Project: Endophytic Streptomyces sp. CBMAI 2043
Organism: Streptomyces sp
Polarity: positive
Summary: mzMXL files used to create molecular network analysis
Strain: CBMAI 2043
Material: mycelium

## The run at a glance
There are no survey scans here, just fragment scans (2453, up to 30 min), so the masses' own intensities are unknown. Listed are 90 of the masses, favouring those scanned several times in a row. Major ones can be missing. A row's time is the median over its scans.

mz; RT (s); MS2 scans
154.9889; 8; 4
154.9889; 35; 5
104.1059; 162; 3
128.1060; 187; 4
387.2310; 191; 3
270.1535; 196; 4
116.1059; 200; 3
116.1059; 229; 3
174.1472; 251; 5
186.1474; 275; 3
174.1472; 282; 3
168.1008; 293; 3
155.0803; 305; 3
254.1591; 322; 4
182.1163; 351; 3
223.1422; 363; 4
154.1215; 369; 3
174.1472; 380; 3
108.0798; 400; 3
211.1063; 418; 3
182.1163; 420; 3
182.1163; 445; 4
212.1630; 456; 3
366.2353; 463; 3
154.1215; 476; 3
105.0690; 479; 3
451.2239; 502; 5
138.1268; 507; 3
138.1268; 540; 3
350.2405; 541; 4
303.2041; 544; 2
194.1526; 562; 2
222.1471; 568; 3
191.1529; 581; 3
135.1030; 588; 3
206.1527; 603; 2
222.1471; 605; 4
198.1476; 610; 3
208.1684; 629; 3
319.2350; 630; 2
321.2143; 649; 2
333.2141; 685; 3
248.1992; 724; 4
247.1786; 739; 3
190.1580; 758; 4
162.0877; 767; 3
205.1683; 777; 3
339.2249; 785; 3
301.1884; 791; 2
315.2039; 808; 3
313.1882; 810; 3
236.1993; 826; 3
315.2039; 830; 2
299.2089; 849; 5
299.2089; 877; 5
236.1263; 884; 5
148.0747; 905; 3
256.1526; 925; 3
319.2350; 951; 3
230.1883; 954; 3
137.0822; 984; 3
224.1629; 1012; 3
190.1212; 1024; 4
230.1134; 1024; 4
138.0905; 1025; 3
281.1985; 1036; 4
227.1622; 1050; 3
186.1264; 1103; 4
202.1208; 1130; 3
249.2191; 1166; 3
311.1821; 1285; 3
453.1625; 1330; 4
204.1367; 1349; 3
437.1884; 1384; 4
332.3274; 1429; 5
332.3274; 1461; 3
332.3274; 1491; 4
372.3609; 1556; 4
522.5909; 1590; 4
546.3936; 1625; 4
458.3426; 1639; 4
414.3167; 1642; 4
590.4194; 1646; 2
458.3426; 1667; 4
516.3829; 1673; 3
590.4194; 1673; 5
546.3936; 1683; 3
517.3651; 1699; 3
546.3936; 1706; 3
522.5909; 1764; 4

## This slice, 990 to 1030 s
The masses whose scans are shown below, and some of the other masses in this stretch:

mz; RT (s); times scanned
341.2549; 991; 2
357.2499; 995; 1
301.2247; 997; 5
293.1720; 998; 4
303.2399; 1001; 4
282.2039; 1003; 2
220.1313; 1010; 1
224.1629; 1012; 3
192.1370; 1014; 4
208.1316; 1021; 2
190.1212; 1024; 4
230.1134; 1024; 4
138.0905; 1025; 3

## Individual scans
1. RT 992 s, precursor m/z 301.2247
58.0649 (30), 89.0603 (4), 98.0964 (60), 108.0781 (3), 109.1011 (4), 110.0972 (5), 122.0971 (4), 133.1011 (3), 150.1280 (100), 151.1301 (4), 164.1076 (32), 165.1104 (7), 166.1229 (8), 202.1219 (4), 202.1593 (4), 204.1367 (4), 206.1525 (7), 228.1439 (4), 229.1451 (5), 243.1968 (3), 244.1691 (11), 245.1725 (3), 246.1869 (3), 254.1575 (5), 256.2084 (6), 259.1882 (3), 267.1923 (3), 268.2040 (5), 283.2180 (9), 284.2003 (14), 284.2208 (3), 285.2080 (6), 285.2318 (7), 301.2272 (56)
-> Tentative composition C19H29N2O+. Estimated probability 0.66.
Peak formulas, by exact mass:
  301.2272 C19H29N2O+ precursor
  284.2003 C19H26NO+ (NH3 lost)
  283.2180 C19H27N2+ (H2O lost)
  244.1691 C16H22NO+ (C3H7N lost)
  202.1219 C13H16NO+ (C6H13N lost)
  166.1229 C10H16NO+
  164.1076 C10H14NO+
  150.1280 C10H16N+
  110.0972 C7H12N+
  98.0964 C6H12N+
  58.0649 C3H8N+

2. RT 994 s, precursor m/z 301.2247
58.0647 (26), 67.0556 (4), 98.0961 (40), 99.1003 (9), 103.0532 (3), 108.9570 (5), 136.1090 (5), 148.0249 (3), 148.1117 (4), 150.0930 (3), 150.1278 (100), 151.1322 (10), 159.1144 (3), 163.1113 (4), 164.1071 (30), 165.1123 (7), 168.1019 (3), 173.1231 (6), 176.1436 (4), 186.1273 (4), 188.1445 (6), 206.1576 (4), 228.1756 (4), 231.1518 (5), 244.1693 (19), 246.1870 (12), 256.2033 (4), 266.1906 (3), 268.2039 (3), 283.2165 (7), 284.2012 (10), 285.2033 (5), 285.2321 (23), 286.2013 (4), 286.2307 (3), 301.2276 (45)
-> Tentative composition C19H29N2O+. Estimated probability 0.66.
Peak formulas, by exact mass:
  301.2276 C19H29N2O+ precursor
  284.2012 C19H26NO+ (NH3 lost)
  283.2165 C19H27N2+ (H2O lost)
  244.1693 C16H22NO+ (C3H7N lost)
  188.1445 C13H18N+
  176.1436 C12H18N+
  164.1071 C10H14NO+
  150.1278 C10H16N+
  148.1117 C10H14N+
  98.0961 C6H12N+
  58.0647 C3H8N+

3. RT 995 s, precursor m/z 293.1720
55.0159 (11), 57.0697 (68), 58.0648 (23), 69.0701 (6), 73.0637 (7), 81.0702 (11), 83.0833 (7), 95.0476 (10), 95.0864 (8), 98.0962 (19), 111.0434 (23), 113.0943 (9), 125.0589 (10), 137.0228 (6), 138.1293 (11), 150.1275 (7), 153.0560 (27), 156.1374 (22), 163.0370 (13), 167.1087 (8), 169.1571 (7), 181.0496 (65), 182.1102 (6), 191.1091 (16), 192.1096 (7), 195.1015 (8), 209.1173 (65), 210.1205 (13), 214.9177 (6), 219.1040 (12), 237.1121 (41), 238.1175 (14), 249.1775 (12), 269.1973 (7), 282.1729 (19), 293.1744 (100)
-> Tentative composition C17H25O4+. This scan alone may not settle the call. Estimated probability 0.89.
Peak formulas, by exact mass:
  293.1744 C17H25O4+ precursor
  237.1121 C13H17O4+ (C4H8 lost)
  209.1173 C12H17O3+ (C5H8O lost)
  195.1015 C11H15O3+ (C6H10O lost)
  181.0496 C9H9O4+
  137.0228 C7H5O3+
  125.0589 C7H9O2+
  111.0434 C6H7O2+
  95.0864 C7H11+
  81.0702 C6H9+
  69.0701 C5H9+
  57.0697 C4H9+

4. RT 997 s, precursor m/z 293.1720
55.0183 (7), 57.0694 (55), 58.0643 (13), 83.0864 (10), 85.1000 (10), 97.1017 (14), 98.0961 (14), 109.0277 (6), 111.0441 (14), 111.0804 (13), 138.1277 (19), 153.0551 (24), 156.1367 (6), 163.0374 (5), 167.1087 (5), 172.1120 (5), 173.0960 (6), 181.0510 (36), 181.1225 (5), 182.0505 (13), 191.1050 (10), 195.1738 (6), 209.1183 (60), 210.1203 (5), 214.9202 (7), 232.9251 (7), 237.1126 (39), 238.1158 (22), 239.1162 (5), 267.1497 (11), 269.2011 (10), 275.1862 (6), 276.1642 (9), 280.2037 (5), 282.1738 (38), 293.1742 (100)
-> Ion formula C17H25O4+; adduct and structure open. Estimated probability 0.98.
Peak formulas, by exact mass:
  293.1742 C17H25O4+ precursor
  237.1126 C13H17O4+ (C4H8 lost)
  209.1183 C12H17O3+ (C5H8O lost)
  195.1738 C13H23O+ (C4H2O3 lost)
  181.1225 C11H17O2+
  173.0960 C12H13O+
  153.0551 C8H9O3+
  111.0804 C7H11O+
  111.0441 C6H7O2+
  109.0277 C6H5O2+
  97.1017 C7H13+
  83.0864 C6H11+
  57.0694 C4H9+
  55.0183 C3H3O+

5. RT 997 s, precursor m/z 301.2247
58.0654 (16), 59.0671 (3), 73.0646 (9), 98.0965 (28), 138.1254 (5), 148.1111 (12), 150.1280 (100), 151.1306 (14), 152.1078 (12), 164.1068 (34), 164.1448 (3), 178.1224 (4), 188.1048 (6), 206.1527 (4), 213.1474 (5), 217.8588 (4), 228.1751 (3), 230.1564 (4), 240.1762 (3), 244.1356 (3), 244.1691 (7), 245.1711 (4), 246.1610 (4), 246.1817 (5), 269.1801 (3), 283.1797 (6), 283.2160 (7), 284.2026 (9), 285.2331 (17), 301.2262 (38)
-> Tentative composition C19H29N2O+. Estimated probability 0.66.
Peak formulas, by exact mass:
  301.2262 C19H29N2O+ precursor
  283.2160 C19H27N2+ (H2O lost)
  244.1691 C16H22NO+ (C3H7N lost)
  164.1068 C10H14NO+
  152.1078 C9H14NO+
  150.1280 C10H16N+
  98.0965 C6H12N+
  73.0646 C4H9O+
  58.0654 C3H8N+

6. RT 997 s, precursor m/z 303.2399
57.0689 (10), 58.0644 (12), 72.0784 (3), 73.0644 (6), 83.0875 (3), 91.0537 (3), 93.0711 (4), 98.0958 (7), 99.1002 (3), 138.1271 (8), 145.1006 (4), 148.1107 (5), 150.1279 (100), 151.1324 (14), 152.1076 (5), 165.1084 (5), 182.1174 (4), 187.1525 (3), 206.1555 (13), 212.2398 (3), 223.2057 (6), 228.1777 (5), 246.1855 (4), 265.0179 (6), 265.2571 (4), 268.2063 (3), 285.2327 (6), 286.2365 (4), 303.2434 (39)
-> Candidate ion formulas, none certain: C19H31N2O+, score 0.89. If right, neutral C19H30N2O, [M+H]+. Assuming C19H31N2O+: fragment formulas: 285.2327 C19H29N2+, 223.2057 C15H27O+, 152.1076 C9H14NO+, 150.1279 C10H16N+, 138.1271 C9H16N+, 98.0958 C6H12N+, 73.0644 C4H9O+, 58.0644 C3H8N+.

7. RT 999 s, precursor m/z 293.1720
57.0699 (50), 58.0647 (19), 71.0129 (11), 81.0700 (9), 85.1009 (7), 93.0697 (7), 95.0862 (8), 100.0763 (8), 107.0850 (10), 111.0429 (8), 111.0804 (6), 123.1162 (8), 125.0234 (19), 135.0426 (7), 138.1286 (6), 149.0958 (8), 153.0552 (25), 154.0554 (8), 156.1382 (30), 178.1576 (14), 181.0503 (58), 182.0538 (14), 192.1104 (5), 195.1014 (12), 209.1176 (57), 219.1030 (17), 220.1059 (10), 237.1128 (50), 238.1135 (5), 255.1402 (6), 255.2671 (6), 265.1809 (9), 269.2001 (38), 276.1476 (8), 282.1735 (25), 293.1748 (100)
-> Ion formula C17H25O4+; adduct and structure open. Estimated probability 0.91.
Peak formulas, by exact mass:
  293.1748 C17H25O4+ precursor
  265.1809 C16H25O3+ (CO lost)
  237.1128 C13H17O4+ (C4H8 lost)
  209.1176 C12H17O3+ (C5H8O lost)
  195.1014 C11H15O3+ (C6H10O lost)
  181.0503 C9H9O4+
  153.0552 C8H9O3+
  149.0958 C10H13O+
  125.0234 C6H5O3+
  123.1162 C9H15+
  111.0804 C7H11O+
  107.0850 C8H11+
  95.0862 C7H11+
  93.0697 C7H9+
  85.1009 C6H13+
  81.0700 C6H9+
  71.0129 C3H3O2+
  57.0699 C4H9+

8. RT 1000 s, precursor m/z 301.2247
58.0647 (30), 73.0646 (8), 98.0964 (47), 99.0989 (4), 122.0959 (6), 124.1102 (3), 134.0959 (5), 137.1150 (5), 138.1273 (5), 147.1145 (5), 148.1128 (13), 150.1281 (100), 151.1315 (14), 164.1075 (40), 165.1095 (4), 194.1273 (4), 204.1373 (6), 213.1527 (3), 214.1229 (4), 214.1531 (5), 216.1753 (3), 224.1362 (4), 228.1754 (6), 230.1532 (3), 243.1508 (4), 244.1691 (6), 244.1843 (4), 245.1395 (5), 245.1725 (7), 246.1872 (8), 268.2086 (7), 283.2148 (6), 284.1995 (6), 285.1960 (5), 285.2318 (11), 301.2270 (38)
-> Tentative composition C19H29N2O+. Estimated probability 0.66.
Peak formulas, by exact mass:
  301.2270 C19H29N2O+ precursor
  285.1960 C18H25N2O+ (CH4 lost)
  244.1691 C16H22NO+ (C3H7N lost)
  228.1754 C16H22N+ (C3H7NO lost)
  204.1373 C13H18NO+ (C6H11N lost)
  164.1075 C10H14NO+
  150.1281 C10H16N+
  148.1128 C10H14N+
  138.1273 C9H16N+
  134.0959 C9H12N+
  122.0959 C8H12N+
  98.0964 C6H12N+
  73.0646 C4H9O+
  58.0647 C3H8N+

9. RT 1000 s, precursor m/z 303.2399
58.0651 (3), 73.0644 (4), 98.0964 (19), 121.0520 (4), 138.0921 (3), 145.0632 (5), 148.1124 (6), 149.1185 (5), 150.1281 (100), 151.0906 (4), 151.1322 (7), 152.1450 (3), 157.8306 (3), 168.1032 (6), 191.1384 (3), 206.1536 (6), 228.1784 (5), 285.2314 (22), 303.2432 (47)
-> Level 4: C19H30N2O | [M+H]+.
Peak formulas, by exact mass:
  303.2432 C19H31N2O+ precursor
  285.2314 C19H29N2+ (H2O lost)
  206.1536 C13H20NO+ (C6H11N lost)
  150.1281 C10H16N+
  148.1124 C10H14N+
  98.0964 C6H12N+
  73.0644 C4H9O+

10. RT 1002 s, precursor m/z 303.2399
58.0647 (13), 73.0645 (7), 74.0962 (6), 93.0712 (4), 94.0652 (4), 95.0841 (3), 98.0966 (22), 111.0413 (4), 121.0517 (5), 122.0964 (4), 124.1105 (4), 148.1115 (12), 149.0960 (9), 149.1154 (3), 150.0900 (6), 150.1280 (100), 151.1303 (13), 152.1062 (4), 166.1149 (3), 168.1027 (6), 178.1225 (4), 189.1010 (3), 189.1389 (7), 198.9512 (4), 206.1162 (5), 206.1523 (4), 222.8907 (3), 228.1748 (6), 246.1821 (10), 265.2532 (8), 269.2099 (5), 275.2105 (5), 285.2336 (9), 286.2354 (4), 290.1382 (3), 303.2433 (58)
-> By mass alone: 150.1280 C10H16N+, 98.0966 C6H12N+, 74.0962 C4H12N+, 58.0647 C3H8N+. Candidate ion formulas, none certain: C19H31N2O+, score 0.46.

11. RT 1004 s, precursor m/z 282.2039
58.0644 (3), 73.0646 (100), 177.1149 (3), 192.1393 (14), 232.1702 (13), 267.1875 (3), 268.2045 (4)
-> Tentative composition C16H28NO3+. Estimated probability 0.69.
Peak formulas, by exact mass:
  232.1702 C15H22NO+
  192.1393 C12H18NO+ (C4H10O2 lost)
  73.0646 C4H9O+

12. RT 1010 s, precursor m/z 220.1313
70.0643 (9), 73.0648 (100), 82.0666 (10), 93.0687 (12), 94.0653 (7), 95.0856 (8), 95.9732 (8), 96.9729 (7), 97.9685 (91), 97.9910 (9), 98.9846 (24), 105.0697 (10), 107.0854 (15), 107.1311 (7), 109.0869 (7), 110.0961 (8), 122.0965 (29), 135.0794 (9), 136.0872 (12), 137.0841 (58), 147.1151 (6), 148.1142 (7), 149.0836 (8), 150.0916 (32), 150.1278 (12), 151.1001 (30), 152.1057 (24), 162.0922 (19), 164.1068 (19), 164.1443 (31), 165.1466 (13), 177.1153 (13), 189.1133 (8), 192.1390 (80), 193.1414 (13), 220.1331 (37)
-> Ion formula C13H18NO2+; adduct and structure open. Estimated probability 0.97.
Peak formulas, by exact mass:
  220.1331 C13H18NO2+ precursor
  192.1390 C12H18NO+ (CO lost)
  177.1153 C11H15NO+•
  164.1443 C11H18N+ (C2O2 lost)
  164.1068 C10H14NO+ (C3H4O lost)
  162.0922 C10H12NO+ (C3H6O lost)
  151.1001 C9H13NO+•
  150.1278 C10H16N+ (C3H2O2 lost)
  150.0916 C9H12NO+ (C4H6O lost)
  137.0841 C8H11NO+•
  122.0965 C8H12N+ (C5H6O2 lost)
  110.0961 C7H12N+
  107.0854 C8H11+
  105.0697 C8H9+
  95.0856 C7H11+
  94.0653 C6H8N+
  73.0648 C4H9O+
  70.0643 C4H8N+

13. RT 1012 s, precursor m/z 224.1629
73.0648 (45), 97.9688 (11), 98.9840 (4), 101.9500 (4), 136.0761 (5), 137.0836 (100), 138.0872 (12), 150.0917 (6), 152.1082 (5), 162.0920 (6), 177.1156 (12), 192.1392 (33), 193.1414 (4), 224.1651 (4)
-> Likely formula C13H21NO2 ([M+H]+, ion C13H22NO2+). Estimated probability 0.97.
Peak formulas, by exact mass:
  224.1651 C13H22NO2+ precursor
  192.1392 C12H18NO+ (CH4O lost)
  177.1156 C11H15NO+•
  162.0920 C10H12NO+
  150.0917 C9H12NO+ (C4H10O lost)
  137.0836 C8H11NO+•
  136.0761 C8H10NO+ (C5H12O lost)
  73.0648 C4H9O+

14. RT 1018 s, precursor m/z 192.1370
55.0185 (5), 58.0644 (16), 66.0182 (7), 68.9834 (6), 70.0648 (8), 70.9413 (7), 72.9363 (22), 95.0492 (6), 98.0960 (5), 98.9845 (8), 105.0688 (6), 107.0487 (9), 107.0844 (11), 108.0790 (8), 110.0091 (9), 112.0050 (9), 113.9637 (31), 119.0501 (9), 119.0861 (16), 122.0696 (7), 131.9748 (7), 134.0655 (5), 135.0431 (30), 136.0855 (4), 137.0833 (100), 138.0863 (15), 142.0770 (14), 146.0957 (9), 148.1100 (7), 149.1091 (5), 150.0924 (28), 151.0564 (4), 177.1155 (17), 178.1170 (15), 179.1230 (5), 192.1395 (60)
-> Likely formula C12H17NO ([M+H]+, ion C12H18NO+). Estimated probability 0.77.
Peak formulas, by exact mass:
  192.1395 C12H18NO+ precursor
  177.1155 C11H15NO+•
  150.0924 C9H12NO+ (C3H6 lost)
  146.0957 C10H12N+ (C2H6O lost)
  142.0770 C11H10+•
  137.0833 C8H11NO+•
  119.0861 C9H11+ (C3H7NO lost)
  119.0501 C8H7O+ (C4H11N lost)
  107.0487 C7H7O+ (C5H11N lost)
  98.0960 C6H12N+ (C6H6O lost)
  95.0492 C6H7O+ (C6H11N lost)
  70.0648 C4H8N+
  58.0644 C3H8N+
  55.0185 C3H3O+

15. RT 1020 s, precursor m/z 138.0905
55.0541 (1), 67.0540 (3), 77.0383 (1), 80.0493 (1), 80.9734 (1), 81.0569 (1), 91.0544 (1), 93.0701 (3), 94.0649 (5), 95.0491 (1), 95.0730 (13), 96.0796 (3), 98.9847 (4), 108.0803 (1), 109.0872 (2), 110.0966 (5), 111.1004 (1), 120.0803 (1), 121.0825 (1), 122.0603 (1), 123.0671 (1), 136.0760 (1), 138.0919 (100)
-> Ion formula C8H12NO+; adduct and structure open. Estimated probability 1.00. Likely class: Pyridines and derivatives.
Peak formulas, by exact mass:
  138.0919 C8H12NO+ precursor
  123.0671 C7H9NO+•
  122.0603 C7H8NO+ (CH4 lost)
  120.0803 C8H10N+ (H2O lost)
  110.0966 C7H12N+ (CO lost)
  108.0803 C7H10N+ (CH2O lost)
  95.0491 C6H7O+ (C2H5N lost)
  94.0649 C6H8N+ (C2H4O lost)
  93.0701 C7H9+ (CH3NO lost)
  91.0544 C7H7+ (CH5NO lost)
  80.0493 C5H6N+ (C3H6O lost)
  77.0383 C6H5+ (C2H7NO lost)
  67.0540 C5H7+ (C3H5NO lost)
  55.0541 C4H7+ (C4H5NO lost)

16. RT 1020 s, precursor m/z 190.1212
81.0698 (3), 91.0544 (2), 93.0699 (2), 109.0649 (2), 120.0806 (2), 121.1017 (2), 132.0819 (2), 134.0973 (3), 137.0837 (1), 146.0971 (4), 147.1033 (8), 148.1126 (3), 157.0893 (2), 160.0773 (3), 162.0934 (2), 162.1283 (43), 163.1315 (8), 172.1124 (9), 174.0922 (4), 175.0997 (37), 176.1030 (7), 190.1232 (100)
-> Ion formula C12H16NO+; adduct and structure open. Estimated probability 0.99.
Peak formulas, by exact mass:
  190.1232 C12H16NO+ precursor
  175.0997 C11H13NO+•
  174.0922 C11H12NO+ (CH4 lost)
  172.1124 C12H14N+ (H2O lost)
  162.1283 C11H16N+ (CO lost)
  148.1126 C10H14N+ (C2H2O lost)
  146.0971 C10H12N+ (C2H4O lost)
  134.0973 C9H12N+ (C3H4O lost)
  121.1017 C9H13+ (C3H3NO lost)
  120.0806 C8H10N+ (C4H6O lost)
  109.0649 C7H9O+ (C5H7N lost)
  93.0699 C7H9+ (C5H7NO lost)
  81.0698 C6H9+

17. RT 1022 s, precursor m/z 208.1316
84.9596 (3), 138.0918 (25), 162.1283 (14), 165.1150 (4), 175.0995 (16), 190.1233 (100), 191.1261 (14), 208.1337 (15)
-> Ion formula C12H18NO2+; adduct and structure open. Estimated probability 0.99.
Peak formulas, by exact mass:
  208.1337 C12H18NO2+ precursor
  190.1233 C12H16NO+ (H2O lost)
  175.0995 C11H13NO+•
  162.1283 C11H16N+ (CH2O2 lost)
  138.0918 C8H12NO+ (C4H6O lost)

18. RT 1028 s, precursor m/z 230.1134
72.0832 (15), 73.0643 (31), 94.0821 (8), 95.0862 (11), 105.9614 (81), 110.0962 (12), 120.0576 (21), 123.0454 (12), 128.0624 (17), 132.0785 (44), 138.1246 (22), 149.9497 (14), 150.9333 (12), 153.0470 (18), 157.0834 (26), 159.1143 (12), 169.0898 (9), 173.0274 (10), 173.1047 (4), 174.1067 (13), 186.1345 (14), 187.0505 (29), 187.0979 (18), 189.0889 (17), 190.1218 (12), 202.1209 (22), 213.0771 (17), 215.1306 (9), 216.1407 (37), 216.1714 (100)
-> Tentative composition C12H17NNaO2+. Another ion of the same compound would help confirm this. Some main peaks are unassigned, so the spectrum may be mixed.

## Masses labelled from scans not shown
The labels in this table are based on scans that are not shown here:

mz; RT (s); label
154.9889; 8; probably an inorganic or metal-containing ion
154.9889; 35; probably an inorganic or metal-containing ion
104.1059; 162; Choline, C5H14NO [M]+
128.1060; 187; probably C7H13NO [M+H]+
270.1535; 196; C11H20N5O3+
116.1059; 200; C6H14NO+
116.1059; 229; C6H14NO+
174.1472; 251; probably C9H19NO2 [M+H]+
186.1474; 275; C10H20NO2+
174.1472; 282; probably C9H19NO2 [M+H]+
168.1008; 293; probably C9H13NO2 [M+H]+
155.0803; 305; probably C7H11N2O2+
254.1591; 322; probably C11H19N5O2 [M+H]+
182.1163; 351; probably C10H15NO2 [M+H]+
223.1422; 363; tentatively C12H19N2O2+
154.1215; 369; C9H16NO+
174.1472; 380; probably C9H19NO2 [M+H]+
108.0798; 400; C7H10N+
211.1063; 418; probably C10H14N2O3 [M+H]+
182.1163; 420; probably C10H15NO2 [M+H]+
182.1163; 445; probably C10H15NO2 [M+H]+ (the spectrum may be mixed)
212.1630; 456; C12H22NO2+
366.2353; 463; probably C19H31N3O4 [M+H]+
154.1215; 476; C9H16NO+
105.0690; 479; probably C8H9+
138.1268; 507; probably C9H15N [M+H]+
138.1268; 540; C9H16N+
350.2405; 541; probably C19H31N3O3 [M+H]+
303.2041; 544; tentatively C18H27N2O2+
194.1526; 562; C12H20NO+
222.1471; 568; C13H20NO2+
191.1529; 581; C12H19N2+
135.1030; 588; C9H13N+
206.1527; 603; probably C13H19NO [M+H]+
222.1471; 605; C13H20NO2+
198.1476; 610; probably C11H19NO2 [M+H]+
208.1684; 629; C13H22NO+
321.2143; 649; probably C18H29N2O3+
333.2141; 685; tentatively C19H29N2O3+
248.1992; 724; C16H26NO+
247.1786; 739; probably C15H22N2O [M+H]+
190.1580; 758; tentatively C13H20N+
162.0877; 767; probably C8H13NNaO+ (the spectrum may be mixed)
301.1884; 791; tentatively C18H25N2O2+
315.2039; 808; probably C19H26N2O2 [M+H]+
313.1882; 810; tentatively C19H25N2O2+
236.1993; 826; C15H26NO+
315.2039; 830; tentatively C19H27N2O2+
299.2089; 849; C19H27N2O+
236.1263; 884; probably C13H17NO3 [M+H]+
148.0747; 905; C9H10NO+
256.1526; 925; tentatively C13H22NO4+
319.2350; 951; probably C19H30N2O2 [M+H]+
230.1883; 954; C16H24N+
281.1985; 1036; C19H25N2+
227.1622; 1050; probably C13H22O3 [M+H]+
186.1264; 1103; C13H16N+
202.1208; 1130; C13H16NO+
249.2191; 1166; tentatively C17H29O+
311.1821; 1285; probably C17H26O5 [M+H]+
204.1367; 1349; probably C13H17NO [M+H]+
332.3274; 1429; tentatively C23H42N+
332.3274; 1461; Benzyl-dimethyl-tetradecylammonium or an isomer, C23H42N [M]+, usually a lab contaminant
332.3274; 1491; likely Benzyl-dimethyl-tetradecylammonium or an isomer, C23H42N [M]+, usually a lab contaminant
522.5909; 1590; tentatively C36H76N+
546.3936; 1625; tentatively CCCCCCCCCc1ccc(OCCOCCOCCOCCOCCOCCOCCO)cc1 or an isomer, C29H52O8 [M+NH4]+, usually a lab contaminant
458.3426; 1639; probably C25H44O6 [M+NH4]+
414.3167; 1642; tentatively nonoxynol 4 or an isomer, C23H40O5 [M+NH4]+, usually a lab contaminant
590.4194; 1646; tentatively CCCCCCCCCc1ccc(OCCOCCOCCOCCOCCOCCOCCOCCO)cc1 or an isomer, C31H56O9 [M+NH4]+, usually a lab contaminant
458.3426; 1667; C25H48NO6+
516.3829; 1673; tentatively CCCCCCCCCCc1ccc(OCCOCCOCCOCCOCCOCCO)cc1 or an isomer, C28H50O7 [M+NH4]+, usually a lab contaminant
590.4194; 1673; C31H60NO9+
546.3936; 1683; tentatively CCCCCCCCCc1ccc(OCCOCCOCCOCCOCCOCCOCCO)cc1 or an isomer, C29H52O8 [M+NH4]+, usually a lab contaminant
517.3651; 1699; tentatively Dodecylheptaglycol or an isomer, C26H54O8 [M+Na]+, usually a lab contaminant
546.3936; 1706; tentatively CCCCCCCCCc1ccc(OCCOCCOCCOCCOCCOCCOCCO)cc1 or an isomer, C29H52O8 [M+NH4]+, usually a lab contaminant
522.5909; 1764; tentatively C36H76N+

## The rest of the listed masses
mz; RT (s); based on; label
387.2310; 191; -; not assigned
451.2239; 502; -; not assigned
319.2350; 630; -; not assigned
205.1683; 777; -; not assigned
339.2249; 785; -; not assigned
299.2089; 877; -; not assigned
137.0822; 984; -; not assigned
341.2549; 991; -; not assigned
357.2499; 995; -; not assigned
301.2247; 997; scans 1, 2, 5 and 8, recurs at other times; tentatively C19H29N2O+ (perhaps background, or a peak's tail)
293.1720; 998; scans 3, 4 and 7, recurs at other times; tentatively C17H25O4+ (perhaps background, or a peak's tail)
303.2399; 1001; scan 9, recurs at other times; probably C19H30N2O [M+H]+ (perhaps background, or a peak's tail)
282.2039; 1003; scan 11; tentatively C16H28NO3+
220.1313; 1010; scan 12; C13H18NO2+
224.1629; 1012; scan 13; probably C13H21NO2 [M+H]+
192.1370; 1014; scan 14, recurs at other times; probably C12H17NO [M+H]+ (perhaps background, or a peak's tail)
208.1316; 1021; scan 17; C12H18NO2+
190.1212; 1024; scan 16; C12H16NO+
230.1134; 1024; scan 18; tentatively C12H17NNaO2+ (the spectrum may be mixed)
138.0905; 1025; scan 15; C8H12NO+
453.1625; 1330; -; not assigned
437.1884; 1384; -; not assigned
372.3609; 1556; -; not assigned